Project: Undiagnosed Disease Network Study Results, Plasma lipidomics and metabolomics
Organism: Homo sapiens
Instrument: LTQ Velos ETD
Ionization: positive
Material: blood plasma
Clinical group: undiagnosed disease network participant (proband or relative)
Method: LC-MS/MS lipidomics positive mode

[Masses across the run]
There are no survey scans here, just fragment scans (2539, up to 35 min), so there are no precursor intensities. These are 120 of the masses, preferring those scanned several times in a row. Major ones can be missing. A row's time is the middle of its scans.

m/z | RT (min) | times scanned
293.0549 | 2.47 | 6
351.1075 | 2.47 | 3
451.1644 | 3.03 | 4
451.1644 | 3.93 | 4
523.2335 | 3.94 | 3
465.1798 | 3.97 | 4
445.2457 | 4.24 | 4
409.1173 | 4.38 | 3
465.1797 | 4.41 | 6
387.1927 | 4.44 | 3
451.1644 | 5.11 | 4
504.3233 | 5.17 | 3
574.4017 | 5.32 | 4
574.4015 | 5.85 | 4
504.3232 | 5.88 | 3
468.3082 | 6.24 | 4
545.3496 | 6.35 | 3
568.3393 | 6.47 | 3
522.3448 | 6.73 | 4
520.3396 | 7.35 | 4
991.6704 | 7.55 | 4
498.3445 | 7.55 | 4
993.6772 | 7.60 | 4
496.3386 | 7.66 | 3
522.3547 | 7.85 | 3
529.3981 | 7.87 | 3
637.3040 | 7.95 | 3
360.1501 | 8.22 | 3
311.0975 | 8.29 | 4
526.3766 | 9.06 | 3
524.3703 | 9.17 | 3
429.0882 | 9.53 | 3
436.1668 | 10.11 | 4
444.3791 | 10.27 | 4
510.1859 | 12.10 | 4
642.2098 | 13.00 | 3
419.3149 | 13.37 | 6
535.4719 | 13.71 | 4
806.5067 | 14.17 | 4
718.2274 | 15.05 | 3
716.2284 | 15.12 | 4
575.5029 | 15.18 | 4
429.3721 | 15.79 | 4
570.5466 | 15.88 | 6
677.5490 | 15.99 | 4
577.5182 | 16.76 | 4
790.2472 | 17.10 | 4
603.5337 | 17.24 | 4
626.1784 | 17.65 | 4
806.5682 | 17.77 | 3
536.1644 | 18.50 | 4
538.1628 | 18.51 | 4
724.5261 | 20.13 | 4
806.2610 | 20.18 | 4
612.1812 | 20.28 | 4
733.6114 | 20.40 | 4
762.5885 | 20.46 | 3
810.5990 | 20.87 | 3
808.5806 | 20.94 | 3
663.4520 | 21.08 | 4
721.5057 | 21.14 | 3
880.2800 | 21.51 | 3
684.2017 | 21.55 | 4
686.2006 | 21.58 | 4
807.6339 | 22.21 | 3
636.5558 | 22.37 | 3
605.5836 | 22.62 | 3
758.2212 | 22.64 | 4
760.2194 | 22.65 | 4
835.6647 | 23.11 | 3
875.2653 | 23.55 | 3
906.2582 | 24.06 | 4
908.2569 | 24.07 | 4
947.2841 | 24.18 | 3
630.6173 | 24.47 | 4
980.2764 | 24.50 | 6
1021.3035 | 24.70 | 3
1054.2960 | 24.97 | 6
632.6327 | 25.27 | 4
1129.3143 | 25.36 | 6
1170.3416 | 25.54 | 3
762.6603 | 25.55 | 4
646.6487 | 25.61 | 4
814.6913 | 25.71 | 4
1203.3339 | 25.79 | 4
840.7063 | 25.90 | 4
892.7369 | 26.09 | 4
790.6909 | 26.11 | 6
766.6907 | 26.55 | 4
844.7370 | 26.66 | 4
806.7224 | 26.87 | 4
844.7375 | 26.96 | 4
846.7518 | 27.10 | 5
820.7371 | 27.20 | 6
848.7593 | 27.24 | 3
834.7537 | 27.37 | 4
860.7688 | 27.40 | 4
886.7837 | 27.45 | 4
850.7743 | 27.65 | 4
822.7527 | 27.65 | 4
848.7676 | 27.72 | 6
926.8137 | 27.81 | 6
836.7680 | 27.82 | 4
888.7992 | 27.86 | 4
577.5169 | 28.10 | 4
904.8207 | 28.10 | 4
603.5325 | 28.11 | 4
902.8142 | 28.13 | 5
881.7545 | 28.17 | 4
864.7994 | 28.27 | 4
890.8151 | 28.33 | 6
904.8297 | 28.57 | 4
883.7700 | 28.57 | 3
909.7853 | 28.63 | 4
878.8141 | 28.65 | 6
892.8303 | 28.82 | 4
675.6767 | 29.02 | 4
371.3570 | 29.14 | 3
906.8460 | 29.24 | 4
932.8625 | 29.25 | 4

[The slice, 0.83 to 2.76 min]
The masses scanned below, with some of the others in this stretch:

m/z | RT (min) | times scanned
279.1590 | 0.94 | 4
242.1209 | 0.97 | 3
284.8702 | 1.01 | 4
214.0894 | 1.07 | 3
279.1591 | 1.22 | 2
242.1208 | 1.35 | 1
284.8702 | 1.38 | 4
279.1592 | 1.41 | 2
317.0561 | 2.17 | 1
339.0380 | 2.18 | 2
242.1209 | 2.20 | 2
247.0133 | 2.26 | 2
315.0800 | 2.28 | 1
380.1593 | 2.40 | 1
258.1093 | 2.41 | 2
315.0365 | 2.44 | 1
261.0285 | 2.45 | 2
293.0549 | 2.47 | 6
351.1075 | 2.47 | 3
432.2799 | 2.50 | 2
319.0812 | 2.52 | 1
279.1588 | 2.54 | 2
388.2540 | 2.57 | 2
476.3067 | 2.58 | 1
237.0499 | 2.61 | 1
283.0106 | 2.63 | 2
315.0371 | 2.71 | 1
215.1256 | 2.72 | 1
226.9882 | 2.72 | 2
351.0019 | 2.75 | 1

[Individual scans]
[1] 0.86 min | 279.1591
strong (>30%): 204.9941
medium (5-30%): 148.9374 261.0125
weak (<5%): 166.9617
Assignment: Best ion formula, uncertain: C16H23O4+. A better scan would help confirm this. Some main peaks are unassigned, so the spectrum may be mixed.

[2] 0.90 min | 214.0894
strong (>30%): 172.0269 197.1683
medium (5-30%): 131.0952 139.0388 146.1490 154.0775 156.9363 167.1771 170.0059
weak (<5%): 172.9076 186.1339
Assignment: Best ion formula, uncertain: C10H16NO2S+. A better scan would help confirm this. Some main peaks are unassigned, so the spectrum may be mixed.

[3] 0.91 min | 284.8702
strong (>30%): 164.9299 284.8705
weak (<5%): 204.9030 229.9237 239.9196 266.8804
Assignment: Likely inorganic or metal-containing ion. Estimated probability 0.80.

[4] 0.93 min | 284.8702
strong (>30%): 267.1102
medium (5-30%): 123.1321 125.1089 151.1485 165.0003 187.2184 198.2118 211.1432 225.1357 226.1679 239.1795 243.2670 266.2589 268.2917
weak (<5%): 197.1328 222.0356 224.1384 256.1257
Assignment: Likely inorganic or metal-containing ion. A better scan would help confirm this. Estimated probability 0.78.

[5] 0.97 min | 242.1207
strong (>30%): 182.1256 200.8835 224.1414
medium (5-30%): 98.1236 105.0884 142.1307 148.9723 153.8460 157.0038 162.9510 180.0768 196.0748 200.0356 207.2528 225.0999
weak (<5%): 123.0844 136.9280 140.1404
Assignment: Best ion formula, uncertain: C12H20NO2S+. A better scan would help confirm this. Some main peaks are unassigned, so the spectrum may be mixed.

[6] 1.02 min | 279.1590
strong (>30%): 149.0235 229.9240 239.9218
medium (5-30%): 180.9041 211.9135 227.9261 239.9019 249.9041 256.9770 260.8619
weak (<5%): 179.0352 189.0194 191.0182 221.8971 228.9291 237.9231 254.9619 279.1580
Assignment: Best ion formula, uncertain: C16H23O4+. Some main peaks are unassigned, so the spectrum may be mixed.

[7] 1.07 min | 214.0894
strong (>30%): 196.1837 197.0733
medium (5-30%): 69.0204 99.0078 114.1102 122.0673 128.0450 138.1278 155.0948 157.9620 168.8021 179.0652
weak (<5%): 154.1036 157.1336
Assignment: Best ion formula, uncertain: C10H16NO2S+. A better scan would help confirm this. Some main peaks are unassigned, so the spectrum may be mixed.

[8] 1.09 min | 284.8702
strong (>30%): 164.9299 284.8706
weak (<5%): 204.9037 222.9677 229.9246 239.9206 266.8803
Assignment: Likely inorganic or metal-containing ion. Estimated probability 0.80.

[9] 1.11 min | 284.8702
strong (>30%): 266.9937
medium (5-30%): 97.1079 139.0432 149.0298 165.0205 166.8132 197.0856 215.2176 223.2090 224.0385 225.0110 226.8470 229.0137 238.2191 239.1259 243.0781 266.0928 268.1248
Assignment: Likely inorganic or metal-containing ion. A better scan would help confirm this. Estimated probability 0.78.

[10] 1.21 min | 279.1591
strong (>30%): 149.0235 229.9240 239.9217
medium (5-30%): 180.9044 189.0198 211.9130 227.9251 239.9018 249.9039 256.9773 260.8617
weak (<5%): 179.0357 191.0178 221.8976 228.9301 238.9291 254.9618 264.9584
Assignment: Best ion formula, uncertain: C16H23O4+. Some main peaks are unassigned, so the spectrum may be mixed.

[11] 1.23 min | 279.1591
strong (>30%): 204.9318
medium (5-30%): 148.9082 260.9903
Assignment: Best ion formula, uncertain: C16H23O4+. A better scan would help confirm this. Some main peaks are unassigned, so the spectrum may be mixed.

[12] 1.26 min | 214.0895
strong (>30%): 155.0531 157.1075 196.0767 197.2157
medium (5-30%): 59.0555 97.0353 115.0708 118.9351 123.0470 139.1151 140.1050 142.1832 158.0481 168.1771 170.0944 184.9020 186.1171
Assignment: Best ion formula, uncertain: C10H16NO2S+. A better scan would help confirm this. Some main peaks are unassigned, so the spectrum may be mixed.

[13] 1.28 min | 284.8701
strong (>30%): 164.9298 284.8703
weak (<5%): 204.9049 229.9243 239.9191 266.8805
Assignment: Likely inorganic or metal-containing ion. Estimated probability 0.80.

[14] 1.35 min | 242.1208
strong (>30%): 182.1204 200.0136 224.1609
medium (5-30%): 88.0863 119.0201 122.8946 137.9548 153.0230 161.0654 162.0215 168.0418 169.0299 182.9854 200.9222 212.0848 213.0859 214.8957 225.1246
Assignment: Best ion formula, uncertain: C12H20NO2S+. A better scan would help confirm this. Some main peaks are unassigned, so the spectrum may be mixed.

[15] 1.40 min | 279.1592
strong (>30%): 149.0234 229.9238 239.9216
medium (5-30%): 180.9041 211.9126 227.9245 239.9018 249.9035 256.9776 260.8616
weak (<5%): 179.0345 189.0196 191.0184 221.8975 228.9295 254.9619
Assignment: Best ion formula, uncertain: C16H23O4+. Some main peaks are unassigned, so the spectrum may be mixed.

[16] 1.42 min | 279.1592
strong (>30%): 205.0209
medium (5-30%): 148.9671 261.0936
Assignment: Best ion formula, uncertain: C16H23O4+. A better scan would help confirm this. Some main peaks are unassigned, so the spectrum may be mixed.

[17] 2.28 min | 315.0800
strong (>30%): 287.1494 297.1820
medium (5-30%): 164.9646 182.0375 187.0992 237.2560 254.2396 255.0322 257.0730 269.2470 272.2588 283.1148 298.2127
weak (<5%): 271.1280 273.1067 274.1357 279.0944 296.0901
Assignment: Composition C10H16N2NaO8+; not identified further. This ion alone may not settle the call. Some main peaks are unassigned, so the spectrum may be mixed.

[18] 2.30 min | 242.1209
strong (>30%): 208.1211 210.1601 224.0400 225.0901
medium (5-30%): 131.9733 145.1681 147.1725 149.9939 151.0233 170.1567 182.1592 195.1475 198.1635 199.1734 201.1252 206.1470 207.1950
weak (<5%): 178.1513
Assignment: Best ion formula, uncertain: C12H20NO2S+. A better scan would help confirm this. Some main peaks are unassigned, so the spectrum may be mixed.

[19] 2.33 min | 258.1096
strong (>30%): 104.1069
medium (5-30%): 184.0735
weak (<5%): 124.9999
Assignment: Tentative formulas, best first: C8H21NO6P+ 0.68; C10H21KNO4+ 0.18. If C8H21NO6P+: fragment formulas: 184.0735 C5H15NO4P+, 104.1069 C5H14NO+.

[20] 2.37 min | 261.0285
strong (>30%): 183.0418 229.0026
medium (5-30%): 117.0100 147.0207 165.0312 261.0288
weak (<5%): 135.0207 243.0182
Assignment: Likely metal adduct ion. Estimated probability 0.72.

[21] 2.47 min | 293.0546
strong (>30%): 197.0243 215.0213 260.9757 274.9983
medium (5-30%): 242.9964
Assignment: Likely inorganic or metal-containing ion. A better scan would help confirm this. Estimated probability 0.78.

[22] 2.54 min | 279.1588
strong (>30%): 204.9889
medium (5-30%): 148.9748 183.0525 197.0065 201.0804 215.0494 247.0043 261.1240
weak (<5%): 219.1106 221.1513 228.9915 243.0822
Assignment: Best ion formula, uncertain: C16H23O4+. A better scan would help confirm this. Some main peaks are unassigned, so the spectrum may be mixed.

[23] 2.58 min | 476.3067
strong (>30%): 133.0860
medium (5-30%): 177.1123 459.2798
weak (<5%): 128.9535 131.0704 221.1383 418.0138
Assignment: Likely decaethylene glycol, OCCOCCOCCOCCOCCOCCOCCOCCOCCOCCO (C20H42O11, [M+NH4]+). Estimated probability 0.86.
Annotated peaks:
  133.0860 = C6H13O3+ (*CCOCCOCCO)
  177.1123 = C8H17O4+ (*CCOCCOCCOCCO)
  459.2798 = C20H43O11+
Chance of each structure for C20H42O11 [M+NH4]+:
  decaethylene glycol, OCCOCCOCCOCCOCCOCCOCCOCCOCCOCCO: 86%
  other: 14%

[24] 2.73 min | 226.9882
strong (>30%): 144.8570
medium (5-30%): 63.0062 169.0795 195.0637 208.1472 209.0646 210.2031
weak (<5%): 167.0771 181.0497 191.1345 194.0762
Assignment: Likely inorganic or metal-containing ion. A better scan would help confirm this. Estimated probability 0.78.

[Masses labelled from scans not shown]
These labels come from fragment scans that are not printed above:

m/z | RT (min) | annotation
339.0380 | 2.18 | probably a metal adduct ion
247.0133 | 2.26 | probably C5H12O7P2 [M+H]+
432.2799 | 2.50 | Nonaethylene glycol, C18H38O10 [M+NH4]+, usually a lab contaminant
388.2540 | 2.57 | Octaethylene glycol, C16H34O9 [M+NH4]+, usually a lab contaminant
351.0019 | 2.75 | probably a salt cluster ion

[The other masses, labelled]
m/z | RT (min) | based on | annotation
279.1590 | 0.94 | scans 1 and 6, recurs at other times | tentatively C16H23O4+ (the spectrum may be mixed) (perhaps background, or a peak's tail)
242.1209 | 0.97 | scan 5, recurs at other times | tentatively C12H20NO2S+ (the spectrum may be mixed) (perhaps background, or a peak's tail)
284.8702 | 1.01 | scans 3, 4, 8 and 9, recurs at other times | probably an inorganic or metal-containing ion (perhaps background, or a peak's tail)
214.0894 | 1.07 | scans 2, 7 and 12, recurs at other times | tentatively C10H16NO2S+ (the spectrum may be mixed) (perhaps background, or a peak's tail)
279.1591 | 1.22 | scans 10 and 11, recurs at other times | tentatively C16H23O4+ (the spectrum may be mixed) (perhaps background, or a peak's tail)
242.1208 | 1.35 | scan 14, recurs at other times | tentatively C12H20NO2S+ (the spectrum may be mixed) (perhaps background, or a peak's tail)
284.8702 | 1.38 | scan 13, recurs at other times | probably an inorganic or metal-containing ion (perhaps background, or a peak's tail)
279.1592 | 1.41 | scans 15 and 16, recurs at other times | tentatively C16H23O4+ (the spectrum may be mixed) (perhaps background, or a peak's tail)
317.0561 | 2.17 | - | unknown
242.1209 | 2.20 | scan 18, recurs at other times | tentatively C12H20NO2S+ (the spectrum may be mixed) (perhaps background, or a peak's tail)
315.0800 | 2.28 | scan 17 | probably C10H16N2NaO8+ (the spectrum may be mixed)
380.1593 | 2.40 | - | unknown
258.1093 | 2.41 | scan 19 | unknown
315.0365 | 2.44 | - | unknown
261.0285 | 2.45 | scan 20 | probably a metal adduct ion
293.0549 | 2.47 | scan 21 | probably an inorganic or metal-containing ion
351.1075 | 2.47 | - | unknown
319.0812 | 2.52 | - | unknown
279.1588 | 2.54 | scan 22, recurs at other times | tentatively C16H23O4+ (the spectrum may be mixed) (perhaps background, or a peak's tail)
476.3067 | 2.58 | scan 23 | likely decaethylene glycol, C20H42O11 [M+NH4]+, usually a lab contaminant
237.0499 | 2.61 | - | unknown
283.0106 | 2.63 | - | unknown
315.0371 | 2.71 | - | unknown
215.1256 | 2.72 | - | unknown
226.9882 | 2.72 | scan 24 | probably an inorganic or metal-containing ion